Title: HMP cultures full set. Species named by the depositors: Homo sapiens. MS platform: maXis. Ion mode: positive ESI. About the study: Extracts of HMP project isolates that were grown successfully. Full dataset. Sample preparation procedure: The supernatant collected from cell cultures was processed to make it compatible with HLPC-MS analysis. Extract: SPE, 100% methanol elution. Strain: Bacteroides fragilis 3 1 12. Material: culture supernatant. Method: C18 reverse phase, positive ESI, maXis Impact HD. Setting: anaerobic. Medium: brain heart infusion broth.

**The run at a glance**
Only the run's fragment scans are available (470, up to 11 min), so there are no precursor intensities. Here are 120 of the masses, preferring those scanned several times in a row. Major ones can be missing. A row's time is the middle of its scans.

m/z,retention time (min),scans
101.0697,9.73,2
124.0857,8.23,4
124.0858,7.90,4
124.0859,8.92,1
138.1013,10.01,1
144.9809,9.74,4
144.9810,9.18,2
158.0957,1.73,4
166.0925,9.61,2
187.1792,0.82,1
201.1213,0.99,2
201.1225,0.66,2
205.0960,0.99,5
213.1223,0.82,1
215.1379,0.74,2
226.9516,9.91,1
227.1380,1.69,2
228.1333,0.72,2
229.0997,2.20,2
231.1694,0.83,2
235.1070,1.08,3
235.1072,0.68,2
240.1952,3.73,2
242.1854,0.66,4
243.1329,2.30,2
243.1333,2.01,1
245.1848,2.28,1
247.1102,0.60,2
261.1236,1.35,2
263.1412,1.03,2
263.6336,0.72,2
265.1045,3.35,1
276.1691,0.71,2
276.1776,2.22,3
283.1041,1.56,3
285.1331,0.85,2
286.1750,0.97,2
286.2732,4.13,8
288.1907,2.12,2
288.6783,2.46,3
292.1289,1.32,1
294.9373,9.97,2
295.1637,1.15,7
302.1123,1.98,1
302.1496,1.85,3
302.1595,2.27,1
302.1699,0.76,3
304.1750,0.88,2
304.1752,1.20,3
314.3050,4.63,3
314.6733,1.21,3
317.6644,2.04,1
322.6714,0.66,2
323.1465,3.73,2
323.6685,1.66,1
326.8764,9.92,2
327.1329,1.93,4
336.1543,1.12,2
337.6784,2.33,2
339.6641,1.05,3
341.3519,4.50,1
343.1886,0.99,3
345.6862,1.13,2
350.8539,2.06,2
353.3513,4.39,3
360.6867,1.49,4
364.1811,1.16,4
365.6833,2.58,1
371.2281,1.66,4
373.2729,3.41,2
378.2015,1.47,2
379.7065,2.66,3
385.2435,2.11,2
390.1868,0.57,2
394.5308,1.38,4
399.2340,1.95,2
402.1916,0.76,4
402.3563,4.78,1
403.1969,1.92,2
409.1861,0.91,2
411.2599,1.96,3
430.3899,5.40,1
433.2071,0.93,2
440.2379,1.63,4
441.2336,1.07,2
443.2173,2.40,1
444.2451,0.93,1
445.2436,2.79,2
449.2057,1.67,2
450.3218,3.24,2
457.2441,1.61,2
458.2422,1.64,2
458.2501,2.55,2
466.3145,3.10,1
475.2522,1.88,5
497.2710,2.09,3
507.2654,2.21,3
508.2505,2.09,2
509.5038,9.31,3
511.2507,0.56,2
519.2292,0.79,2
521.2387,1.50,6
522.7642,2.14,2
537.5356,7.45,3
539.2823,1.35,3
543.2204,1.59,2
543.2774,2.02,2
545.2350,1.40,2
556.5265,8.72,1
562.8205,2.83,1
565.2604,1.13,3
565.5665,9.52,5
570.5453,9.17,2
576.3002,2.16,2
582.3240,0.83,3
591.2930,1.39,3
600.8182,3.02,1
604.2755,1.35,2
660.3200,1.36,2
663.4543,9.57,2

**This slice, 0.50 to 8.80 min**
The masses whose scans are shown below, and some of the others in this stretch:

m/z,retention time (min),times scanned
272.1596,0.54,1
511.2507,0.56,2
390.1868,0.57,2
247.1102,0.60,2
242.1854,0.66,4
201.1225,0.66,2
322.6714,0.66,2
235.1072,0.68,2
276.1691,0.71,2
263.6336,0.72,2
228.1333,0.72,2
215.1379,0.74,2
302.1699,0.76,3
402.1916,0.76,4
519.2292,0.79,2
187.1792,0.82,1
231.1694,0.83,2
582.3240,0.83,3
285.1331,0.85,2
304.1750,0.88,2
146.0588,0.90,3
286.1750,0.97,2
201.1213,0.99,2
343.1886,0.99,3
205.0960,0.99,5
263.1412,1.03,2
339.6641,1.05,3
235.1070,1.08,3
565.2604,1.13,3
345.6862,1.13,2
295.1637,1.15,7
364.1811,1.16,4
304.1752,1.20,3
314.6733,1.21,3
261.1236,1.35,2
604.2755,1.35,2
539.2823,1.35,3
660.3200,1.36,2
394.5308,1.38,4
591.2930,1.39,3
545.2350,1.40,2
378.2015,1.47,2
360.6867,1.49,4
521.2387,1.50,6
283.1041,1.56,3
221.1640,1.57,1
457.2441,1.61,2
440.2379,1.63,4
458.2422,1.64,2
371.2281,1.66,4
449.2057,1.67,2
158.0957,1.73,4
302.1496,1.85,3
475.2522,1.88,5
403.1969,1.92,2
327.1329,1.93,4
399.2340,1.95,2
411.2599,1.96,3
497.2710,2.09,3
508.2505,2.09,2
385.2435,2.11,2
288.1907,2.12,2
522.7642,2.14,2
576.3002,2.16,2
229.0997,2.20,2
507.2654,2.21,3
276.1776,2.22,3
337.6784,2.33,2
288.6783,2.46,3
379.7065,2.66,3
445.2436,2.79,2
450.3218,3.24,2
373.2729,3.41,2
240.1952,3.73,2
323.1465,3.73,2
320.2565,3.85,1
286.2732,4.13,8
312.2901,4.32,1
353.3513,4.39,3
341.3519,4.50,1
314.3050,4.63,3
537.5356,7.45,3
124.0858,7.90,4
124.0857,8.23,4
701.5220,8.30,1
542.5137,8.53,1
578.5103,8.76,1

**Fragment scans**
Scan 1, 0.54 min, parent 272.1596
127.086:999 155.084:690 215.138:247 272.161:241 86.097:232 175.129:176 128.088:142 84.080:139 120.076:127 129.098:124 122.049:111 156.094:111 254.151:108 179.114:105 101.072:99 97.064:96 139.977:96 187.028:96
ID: Likely formula C12H21N3O4 ([M+H]+, ion C12H22N3O4+).
Annotated peaks:
84.080: C5H10N+ loss of C7H12N2O4
86.097: C5H12N+ loss of C7H10N2O4
97.064: C6H9O+ loss of C6H13N3O3
101.072: C4H9N2O+ loss of C8H13NO3
127.086: C6H11N2O+ loss of C6H11NO3
215.138: C10H19N2O3+ loss of C2H3NO
254.151: C12H20N3O3+ loss of H2O
272.161: C12H22N3O4+ precursor

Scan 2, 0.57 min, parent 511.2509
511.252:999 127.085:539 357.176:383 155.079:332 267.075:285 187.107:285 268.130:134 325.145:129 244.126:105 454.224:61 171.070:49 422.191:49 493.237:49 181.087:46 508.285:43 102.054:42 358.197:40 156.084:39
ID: [M+H]+ of C22H34N6O8; a weak lead is CC(NC(=O)C1CCCN1C(=O)CNC(=O)C1CC(O)CN1C(=O)C1CCCN1C(=O)CN)C(=O)O or something close to it.
Annotated peaks:
102.054: C4H8NO2+
155.079: C5H9N5O+•
187.107: C8H15N2O3+
267.075: C15H11N2O3+
357.176: C15H25N4O6+ loss of C7H10N2O2
358.197: C16H28N3O6+ loss of C6H7N3O2
422.191: C20H28N3O7+ loss of C2H7N3O
493.237: C22H33N6O7+ loss of H2O
511.252: C22H35N6O8+ precursor

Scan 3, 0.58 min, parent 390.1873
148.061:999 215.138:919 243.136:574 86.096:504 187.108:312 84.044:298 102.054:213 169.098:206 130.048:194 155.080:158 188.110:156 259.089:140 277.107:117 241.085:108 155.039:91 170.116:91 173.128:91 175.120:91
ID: Ion formula probably C16H28N3O8+.
Ranked candidates for C16H27N3O8 [M+H]+:
0.09 Ile-Glu-Glu, CCC(C)C(N)C(=O)NC(CCC(=O)O)C(=O)NC(CCC(=O)O)C(=O)O
0.04 Leu-Glu-Glu, CC(C)CC(N)C(=O)NC(CCC(=O)O)C(=O)NC(CCC(=O)O)C(=O)O
0.87 other
Annotated peaks:
84.044: C4H6NO+
86.096: C5H12N+
102.054: C4H8NO2+
155.080: C7H11N2O2+
173.128: C8H17N2O2+
187.108: C8H15N2O3+
215.138: C10H19N2O3+ loss of C6H9NO5
241.085: C15H13O3+
243.136: C14H17N3O+•
277.107: C15H17O5+

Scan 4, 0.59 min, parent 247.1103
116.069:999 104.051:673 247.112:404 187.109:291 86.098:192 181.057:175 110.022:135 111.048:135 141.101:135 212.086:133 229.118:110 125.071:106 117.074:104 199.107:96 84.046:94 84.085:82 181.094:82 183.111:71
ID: The ion is C10H19N2O3S+. This scan alone may not settle the call.

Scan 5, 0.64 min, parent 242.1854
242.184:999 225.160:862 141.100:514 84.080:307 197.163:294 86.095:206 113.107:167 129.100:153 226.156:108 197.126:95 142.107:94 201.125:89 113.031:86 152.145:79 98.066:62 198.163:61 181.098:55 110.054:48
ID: Likely formula C12H23N3O2 ([M+H]+, ion C12H24N3O2+). This scan alone may not settle the call.
Ranked candidates:
0.15 H-Lys-Leu-OH, CC(C)CC(NC(=O)C(N)CCCCN)C(=O)O as [M+H-H2O]+
0.04 3-(4-aminobutyl)-6-(2-methylpropyl)piperazine-2,5-dione, CC(C)CC1NC(=O)C(CCCCN)NC1=O as [M+H]+
0.81 other
Annotated peaks:
84.080: C5H10N+ loss of C7H14N2O2
86.095: C5H12N+ loss of C7H12N2O2
113.107: C6H13N2+ loss of C6H11NO2
197.163: C11H21N2O+ loss of CH3NO
225.160: C12H21N2O2+ loss of NH3
226.156: C11H20N3O2+ loss of CH4
242.184: C12H24N3O2+ precursor

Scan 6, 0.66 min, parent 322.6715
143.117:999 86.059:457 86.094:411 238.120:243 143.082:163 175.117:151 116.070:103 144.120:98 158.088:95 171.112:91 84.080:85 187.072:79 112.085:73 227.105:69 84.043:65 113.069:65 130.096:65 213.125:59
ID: Fragments with one fitting formula: 116.070 C5H10NO2+, 86.059 C4H8NO+, 84.080 C5H10N+. No confident formula. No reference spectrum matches.

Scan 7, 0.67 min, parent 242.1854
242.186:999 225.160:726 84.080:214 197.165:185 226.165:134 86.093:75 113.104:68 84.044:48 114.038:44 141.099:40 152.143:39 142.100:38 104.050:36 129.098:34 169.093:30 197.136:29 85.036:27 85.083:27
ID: Ion formula probably C12H24N3O2+. This scan alone may not settle the call.
Annotated peaks:
84.044: C4H6NO+ loss of C8H18N2O
84.080: C5H10N+ loss of C7H14N2O2
104.050: C7H6N+
152.143: C10H18N+ loss of C2H6N2O2
197.165: C11H21N2O+ loss of CH3NO
225.160: C12H21N2O2+ loss of NH3
242.186: C12H24N3O2+ precursor

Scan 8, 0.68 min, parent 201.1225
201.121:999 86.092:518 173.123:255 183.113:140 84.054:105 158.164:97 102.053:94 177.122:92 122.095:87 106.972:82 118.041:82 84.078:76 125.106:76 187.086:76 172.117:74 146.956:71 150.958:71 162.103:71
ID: No confident formula. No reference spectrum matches.

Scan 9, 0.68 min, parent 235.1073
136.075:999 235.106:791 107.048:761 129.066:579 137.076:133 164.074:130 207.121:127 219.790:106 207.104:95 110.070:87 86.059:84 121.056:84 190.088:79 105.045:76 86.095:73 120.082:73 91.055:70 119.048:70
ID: Likely formula C12H14N2O3 ([M+H]+, ion C12H15N2O3+).
Ranked candidates for C12H14N2O3 [M+H]+:
0.38 cyclo(L-Tyr-Ala), CC1NC(=O)C(Cc2ccc(O)cc2)NC1=O
0.62 other
Annotated peaks:
86.059: C4H8NO+ loss of C8H7NO2
91.055: C7H7+ loss of C5H8N2O3
105.045: C6H5N2+ loss of C6H10O3
107.048: C7H7O+ loss of C5H8N2O2
119.048: C8H7O+ loss of C4H8N2O2
129.066: C5H9N2O2+ loss of C7H6O
136.075: C8H10NO+ loss of C4H5NO2
235.106: C12H15N2O3+ precursor

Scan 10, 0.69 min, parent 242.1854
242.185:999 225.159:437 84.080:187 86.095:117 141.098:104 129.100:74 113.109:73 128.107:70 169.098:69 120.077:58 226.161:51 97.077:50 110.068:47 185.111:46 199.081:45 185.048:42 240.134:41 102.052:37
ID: Likely formula C12H23N3O2 ([M+H]+, ion C12H24N3O2+).
Annotated peaks:
84.080: C5H10N+ loss of C7H14N2O2
86.095: C5H12N+ loss of C7H12N2O2
128.107: C7H14NO+ loss of C5H10N2O
169.098: C8H13N2O2+ loss of C4H11N
225.159: C12H21N2O2+ loss of NH3
242.185: C12H24N3O2+ precursor

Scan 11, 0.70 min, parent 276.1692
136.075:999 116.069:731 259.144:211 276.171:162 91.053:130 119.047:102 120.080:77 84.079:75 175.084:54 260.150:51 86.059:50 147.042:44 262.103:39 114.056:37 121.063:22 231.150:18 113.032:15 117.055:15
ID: Likely formula C15H21N3O2 ([M+H]+, ion C15H22N3O2+).
Ranked candidates for C15H21N3O2 [M+H]+:
0.22 3-(4-aminobutyl)-6-benzylpiperazine-2,5-dione, NCCCCC1NC(=O)C(Cc2ccccc2)NC1=O
0.06 CC(C)C1(C)N=C(C(N)Cc2ccc(O)cc2)NC1=O
0.72 other
Annotated peaks:
86.059: C4H8NO+ loss of C11H14N2O
116.069: C5H10NO2+ loss of C10H12N2
119.047: C6H5N3+•
136.075: C8H10NO+ loss of C7H12N2O
259.144: C15H19N2O2+ loss of NH3
276.171: C15H22N3O2+ precursor

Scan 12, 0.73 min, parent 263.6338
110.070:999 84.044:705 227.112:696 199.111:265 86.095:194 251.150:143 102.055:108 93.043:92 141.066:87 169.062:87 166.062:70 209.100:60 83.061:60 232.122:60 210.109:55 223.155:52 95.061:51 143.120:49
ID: No confident formula. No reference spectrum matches.

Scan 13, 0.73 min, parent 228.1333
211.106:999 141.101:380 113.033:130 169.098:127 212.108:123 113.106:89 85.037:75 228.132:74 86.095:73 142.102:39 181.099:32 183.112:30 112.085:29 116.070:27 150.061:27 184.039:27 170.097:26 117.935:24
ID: Likely formula C10H17N3O3 ([M+H]+, ion C10H18N3O3+).
Ranked candidates for C10H17N3O3 [M+H]+:
0.39 Cordycedipeptide A, CCC(C)C1NC(=O)C(CC(N)=O)NC1=O
0.20 CC(C)CC1NC(=O)C(CC(N)=O)NC1=O
0.41 other
Annotated peaks:
86.095: C5H12N+ loss of C5H6N2O3
113.033: C4H5N2O2+ loss of C6H13NO
113.106: C6H13N2+ loss of C4H5NO3
141.101: C7H13N2O+ loss of C3H5NO2
169.098: C8H13N2O2+ loss of C2H5NO
211.106: C10H15N2O3+ loss of NH3
228.132: C10H18N3O3+ precursor

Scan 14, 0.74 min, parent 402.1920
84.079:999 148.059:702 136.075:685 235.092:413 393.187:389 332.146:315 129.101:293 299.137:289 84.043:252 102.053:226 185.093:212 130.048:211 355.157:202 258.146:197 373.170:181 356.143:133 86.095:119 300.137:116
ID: Fragments with one fitting formula: 86.095 C5H12N+, 84.079 C5H10N+. Often a marker: 84.079 (lysine or pipecolate immonium); isomers are possible. No confident formula. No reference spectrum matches.

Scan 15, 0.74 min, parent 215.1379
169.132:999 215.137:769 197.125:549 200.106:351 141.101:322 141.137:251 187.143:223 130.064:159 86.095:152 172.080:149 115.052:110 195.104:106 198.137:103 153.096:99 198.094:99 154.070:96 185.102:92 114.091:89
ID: Ion formula probably C10H19N2O3+.
Annotated peaks:
114.091: C6H12NO+ loss of C4H7NO2
130.064: C9H8N+
141.101: C7H13N2O+ loss of C3H6O2
169.132: C9H17N2O+ loss of CH2O2
187.143: C9H19N2O2+ loss of CO
215.137: C10H19N2O3+ precursor

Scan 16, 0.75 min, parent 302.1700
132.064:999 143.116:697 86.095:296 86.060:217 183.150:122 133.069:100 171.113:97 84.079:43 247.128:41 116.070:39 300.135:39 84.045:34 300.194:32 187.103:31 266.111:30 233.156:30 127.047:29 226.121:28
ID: Fragments with one fitting formula: 132.064 C5H10NO3+, 86.060 C4H8NO+. No confident formula. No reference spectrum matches.

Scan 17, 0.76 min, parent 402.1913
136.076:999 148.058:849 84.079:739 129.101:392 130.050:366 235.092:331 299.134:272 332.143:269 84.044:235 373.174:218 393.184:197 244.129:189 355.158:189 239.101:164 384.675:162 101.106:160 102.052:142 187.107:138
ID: Fragments with one fitting formula: 130.050 C5H8NO3+, 101.106 C5H13N2+, 84.079 C5H10N+, 84.044 C4H6NO+. Often a marker: 84.079 (lysine or pipecolate immonium), 84.044 (glutamate or glutamine fragment); isomers are possible. No confident formula. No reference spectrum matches.

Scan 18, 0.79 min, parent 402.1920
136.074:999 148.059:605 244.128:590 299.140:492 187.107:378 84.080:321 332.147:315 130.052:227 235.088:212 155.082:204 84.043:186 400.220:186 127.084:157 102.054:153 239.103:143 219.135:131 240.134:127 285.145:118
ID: Fragments with one fitting formula: 102.054 C4H8NO2+, 84.080 C5H10N+. Often a marker: 84.080 (lysine or pipecolate immonium); isomers are possible. No confident formula. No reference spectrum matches.

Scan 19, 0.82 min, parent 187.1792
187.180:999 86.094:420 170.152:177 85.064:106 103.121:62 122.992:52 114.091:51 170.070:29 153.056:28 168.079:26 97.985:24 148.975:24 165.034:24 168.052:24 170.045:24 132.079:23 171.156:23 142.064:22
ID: Ion formula probably C10H23N2O+. This spectrum alone may not be enough to confirm it.

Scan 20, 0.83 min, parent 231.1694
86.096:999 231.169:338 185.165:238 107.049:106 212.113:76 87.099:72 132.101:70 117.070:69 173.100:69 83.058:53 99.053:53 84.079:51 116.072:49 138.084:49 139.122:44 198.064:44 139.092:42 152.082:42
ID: Likely formula C11H22N2O3 ([M+H]+, ion C11H23N2O3+). This scan alone may not settle the call.
Annotated peaks:
86.096: C5H12N+ loss of C6H11NO3
107.049: C7H7O+
117.070: C9H9+
132.101: C6H14NO2+ loss of C5H9NO
139.122: C8H15N2+ loss of C3H8O3
185.165: C10H21N2O+ loss of CH2O2
231.169: C11H23N2O3+ precursor

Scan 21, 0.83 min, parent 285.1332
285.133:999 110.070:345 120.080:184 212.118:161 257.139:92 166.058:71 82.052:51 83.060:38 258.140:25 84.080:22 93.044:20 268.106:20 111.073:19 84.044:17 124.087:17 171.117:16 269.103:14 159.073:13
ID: The ion is C15H17N4O2+.
Annotated peaks:
83.060: C4H7N2+
84.044: C4H6NO+
84.080: C5H10N+
93.044: C5H5N2+ loss of C10H12N2O2
124.087: C6H10N3+ loss of C9H7NO2
171.117: C13H15+ loss of C2H2N4O2
212.118: C13H14N3+ loss of C2H3NO2
257.139: C14H17N4O+ loss of CO
268.106: C15H14N3O2+ loss of NH3
269.103: C14H13N4O2+ loss of CH4
285.133: C15H17N4O2+ precursor

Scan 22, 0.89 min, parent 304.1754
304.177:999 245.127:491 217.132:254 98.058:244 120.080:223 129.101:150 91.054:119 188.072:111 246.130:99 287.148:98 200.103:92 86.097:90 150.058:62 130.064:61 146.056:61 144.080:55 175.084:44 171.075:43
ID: [M+H]+ of C15H21N5O2; probably N=C(N)NCCCC1NC(=O)C(Cc2ccccc2)NC1=O or a near isomer. Class: Carboxylic acids and derivatives.
Annotated peaks:
91.054: C7H7+
129.101: C6H13N2O+ loss of C9H9N3O
130.064: C9H8N+ loss of C6H14N4O2
144.080: C10H10N+ loss of C5H12N4O2
217.132: C13H17N2O+ loss of C2H5N3O
245.127: C14H17N2O2+ loss of CH5N3
287.148: C15H19N4O2+ loss of NH3
304.177: C15H22N5O2+ precursor

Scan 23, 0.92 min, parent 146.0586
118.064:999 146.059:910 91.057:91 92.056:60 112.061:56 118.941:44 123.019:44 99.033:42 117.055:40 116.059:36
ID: Ion formula probably C7H9NNaO+. This scan alone may not settle the call.

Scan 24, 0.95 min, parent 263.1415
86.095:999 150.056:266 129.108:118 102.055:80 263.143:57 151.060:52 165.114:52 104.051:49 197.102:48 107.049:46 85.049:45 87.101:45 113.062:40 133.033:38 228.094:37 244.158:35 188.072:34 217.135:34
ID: [M+H]+ of C11H22N2O3S; a weak lead is H-Ile-Met-OH, CCC(C)C(N)C(=O)NC(CCSC)C(=O)O or something close to it. Class: Carboxylic acids and derivatives. This scan alone may not settle the call.
Ranked candidates for C11H22N2O3S [M+H]+:
0.18 H-Ile-Met-OH, CCC(C)C(N)C(=O)NC(CCSC)C(=O)O
0.03 Leu-met, CSCCC(NC(=O)C(N)CC(C)C)C(=O)O
0.79 other
Annotated peaks:
86.095: C5H12N+ loss of C6H11NO3S
102.055: C4H8NO2+ loss of C7H15NOS
107.049: C7H7O+
263.143: C11H23N2O3S+ precursor

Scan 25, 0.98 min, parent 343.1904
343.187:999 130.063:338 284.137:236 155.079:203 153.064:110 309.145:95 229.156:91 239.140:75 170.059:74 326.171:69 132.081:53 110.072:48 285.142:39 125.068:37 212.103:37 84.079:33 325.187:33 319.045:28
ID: The ion is C17H23N6O2+. This scan alone may not settle the call.
Annotated peaks:
110.072: C5H8N3+
132.081: C9H10N+
153.064: C7H9N2O2+ loss of C10H14N4
155.079: C5H9N5O+•
170.059: C11H8NO+ loss of C6H15N5O
229.156: C14H19N3+•
239.140: C15H17N3+•
309.145: C16H17N6O+
343.187: C17H23N6O2+ precursor

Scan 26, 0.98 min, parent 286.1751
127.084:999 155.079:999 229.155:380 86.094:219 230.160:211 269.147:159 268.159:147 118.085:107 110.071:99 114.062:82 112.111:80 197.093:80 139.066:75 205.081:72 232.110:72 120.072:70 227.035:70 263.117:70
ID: Ion formula probably C13H24N3O4+.

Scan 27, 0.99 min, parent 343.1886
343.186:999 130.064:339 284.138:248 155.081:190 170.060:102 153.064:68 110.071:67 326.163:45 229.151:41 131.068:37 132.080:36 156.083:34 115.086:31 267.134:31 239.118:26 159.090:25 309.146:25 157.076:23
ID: [M+H]+ of C17H22N6O2; a weak lead is NC(N)=NCCCC1NC(=O)C(Cc2c[nH]c3ccccc23)NC1=O or something close to it.
Annotated peaks:
110.071: C5H8N3+
115.086: C5H11N2O+
130.064: C9H8N+
132.080: C9H10N+
155.081: C7H11N2O2+ loss of C10H12N4
157.076: C10H9N2+ loss of C7H14N4O2
170.060: C11H8NO+ loss of C6H15N5O
239.118: C15H15N2O+ loss of C2H8N4O
267.134: C14H15N6+ loss of C3H8O2
284.138: C16H18N3O2+ loss of CH5N3
309.146: C16H17N6O+
343.186: C17H23N6O2+ precursor

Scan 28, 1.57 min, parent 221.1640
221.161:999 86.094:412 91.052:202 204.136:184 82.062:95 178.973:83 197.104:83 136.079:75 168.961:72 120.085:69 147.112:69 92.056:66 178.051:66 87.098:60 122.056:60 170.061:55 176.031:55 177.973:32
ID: Mass differences fit NH3 to 204.136. No confident formula. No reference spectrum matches.

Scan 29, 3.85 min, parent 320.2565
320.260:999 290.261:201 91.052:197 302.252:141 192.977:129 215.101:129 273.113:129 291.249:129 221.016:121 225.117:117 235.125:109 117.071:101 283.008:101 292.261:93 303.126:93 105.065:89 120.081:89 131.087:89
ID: Ion formula probably C20H34NO2+.

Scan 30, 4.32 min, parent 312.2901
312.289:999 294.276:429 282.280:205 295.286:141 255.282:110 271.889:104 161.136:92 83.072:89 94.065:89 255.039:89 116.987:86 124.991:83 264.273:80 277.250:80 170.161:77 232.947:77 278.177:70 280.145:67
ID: The ion is C19H38NO2+.

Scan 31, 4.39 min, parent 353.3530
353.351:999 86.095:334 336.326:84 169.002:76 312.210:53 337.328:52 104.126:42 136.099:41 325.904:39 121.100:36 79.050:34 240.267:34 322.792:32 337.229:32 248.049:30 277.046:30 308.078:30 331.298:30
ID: Likely formula C22H44N2O ([M+H]+, ion C22H45N2O+).

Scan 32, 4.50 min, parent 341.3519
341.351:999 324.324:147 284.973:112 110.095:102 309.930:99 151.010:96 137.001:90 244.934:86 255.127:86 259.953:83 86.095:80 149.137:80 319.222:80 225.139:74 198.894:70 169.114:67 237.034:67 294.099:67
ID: Ion formula probably C21H45N2O+.

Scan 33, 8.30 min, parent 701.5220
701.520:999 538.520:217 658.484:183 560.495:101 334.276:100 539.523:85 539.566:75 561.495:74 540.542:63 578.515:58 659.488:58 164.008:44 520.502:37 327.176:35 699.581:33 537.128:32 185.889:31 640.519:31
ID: A weak lead: PE-Cer 34:0;O3, C36H75N2O7P, [M+Na]+. Another ion of the same compound would help confirm this.
Annotated peaks:
164.008: C2H8NNaO4P+
538.520: C34H68NO3+ loss of C2H7NNaO4P
701.520: C36H75N2NaO7P+ precursor

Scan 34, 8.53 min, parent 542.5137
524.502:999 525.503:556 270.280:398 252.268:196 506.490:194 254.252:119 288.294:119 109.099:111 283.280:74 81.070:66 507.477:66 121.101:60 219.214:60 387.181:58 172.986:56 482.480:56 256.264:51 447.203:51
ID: Likely formula C33H67NO4 ([M+H]+, ion C33H68NO4+). Class: Sphingolipids.
Annotated peaks:
81.070: C6H9+
121.101: C9H13+
252.268: C17H34N+
256.264: C16H34NO+
270.280: C17H36NO+
506.490: C33H64NO2+ loss of 2 H2O
507.477: C33H63O3+ loss of H2O + NH3
524.502: C33H66NO3+ loss of H2O

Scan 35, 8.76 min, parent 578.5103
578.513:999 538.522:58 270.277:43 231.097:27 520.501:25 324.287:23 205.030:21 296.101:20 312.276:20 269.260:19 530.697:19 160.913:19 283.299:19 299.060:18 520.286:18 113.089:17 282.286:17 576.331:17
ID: The ion is C34H69NNaO4+. Another ion of the same compound would help confirm this.

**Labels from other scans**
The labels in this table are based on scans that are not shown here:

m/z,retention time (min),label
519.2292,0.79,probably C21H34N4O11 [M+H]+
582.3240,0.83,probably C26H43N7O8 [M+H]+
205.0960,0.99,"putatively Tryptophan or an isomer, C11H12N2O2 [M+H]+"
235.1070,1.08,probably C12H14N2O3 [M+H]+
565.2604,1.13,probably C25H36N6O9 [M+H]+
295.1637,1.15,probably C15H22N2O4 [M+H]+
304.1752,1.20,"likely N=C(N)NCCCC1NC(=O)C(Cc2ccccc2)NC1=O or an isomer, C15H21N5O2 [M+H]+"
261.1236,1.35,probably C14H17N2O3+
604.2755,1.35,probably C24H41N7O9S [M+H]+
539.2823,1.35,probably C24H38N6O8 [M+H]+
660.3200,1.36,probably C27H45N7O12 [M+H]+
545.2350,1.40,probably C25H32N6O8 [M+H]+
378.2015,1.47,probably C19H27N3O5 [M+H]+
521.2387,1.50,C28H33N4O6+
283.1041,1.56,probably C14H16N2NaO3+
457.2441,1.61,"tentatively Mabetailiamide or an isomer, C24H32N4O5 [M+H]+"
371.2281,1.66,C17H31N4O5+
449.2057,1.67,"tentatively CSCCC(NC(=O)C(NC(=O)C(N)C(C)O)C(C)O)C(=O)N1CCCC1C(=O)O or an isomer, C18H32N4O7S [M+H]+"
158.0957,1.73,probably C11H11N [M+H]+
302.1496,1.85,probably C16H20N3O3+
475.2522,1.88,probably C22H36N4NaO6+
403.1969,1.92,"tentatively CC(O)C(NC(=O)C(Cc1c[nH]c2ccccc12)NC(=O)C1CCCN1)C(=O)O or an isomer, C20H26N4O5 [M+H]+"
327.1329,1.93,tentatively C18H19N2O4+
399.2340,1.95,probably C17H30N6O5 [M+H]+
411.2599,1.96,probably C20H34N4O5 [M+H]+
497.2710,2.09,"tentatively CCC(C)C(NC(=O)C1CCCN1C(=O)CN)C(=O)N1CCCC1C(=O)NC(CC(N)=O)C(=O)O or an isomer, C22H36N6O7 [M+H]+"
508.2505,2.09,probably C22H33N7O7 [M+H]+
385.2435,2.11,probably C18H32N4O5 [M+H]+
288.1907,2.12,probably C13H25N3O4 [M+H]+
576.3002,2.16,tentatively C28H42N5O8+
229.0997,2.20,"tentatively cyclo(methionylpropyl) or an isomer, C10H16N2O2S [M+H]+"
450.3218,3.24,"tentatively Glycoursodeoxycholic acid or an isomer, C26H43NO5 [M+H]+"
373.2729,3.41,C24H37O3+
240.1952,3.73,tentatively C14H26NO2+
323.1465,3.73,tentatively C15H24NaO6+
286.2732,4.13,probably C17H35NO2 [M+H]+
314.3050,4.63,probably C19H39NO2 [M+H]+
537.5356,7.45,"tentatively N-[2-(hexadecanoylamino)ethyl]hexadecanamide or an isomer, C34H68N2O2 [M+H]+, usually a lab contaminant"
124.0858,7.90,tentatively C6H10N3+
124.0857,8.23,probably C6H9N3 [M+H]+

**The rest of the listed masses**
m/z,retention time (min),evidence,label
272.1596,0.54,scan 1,probably C12H21N3O4 [M+H]+
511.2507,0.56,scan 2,"tentatively CC(NC(=O)C1CCCN1C(=O)CNC(=O)C1CC(O)CN1C(=O)C1CCCN1C(=O)CN)C(=O)O or an isomer, C22H34N6O8 [M+H]+"
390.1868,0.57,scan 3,tentatively C16H28N3O8+
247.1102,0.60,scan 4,probably C10H19N2O3S+
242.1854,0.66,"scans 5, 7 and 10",probably C12H23N3O2 [M+H]+
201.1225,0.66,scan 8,unknown
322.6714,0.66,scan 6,unknown
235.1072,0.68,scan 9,probably C12H14N2O3 [M+H]+
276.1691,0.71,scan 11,probably C15H21N3O2 [M+H]+
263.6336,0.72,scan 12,unknown
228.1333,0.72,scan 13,probably C10H17N3O3 [M+H]+
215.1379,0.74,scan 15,tentatively C10H19N2O3+
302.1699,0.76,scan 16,unknown
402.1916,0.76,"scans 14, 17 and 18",unknown
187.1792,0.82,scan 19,tentatively C10H23N2O+
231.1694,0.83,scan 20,probably C11H22N2O3 [M+H]+
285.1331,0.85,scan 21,C15H17N4O2+
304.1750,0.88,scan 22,"likely N=C(N)NCCCC1NC(=O)C(Cc2ccccc2)NC1=O or an isomer, C15H21N5O2 [M+H]+"
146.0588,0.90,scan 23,tentatively C7H9NNaO+
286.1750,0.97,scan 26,tentatively C13H24N3O4+
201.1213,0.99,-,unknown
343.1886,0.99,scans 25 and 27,"tentatively NC(N)=NCCCC1NC(=O)C(Cc2c[nH]c3ccccc23)NC1=O or an isomer, C17H22N6O2 [M+H]+"
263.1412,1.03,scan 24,"tentatively H-Ile-Met-OH or an isomer, C11H22N2O3S [M+H]+"
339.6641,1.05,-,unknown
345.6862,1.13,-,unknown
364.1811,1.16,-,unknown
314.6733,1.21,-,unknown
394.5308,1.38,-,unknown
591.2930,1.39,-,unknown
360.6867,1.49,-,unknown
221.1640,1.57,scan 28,unknown
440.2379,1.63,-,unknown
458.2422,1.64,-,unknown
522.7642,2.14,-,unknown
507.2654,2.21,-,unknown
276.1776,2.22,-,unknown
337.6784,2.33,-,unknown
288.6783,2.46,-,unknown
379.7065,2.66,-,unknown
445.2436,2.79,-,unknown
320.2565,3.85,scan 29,tentatively C20H34NO2+
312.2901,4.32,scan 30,probably C19H38NO2+
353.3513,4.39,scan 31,probably C22H44N2O [M+H]+
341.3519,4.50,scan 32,tentatively C21H45N2O+
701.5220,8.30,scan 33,"tentatively PE-Cer 34:0;O3, C36H75N2O7P [M+Na]+"
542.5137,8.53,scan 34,probably C33H67NO4 [M+H]+
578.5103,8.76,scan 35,probably C34H69NNaO4+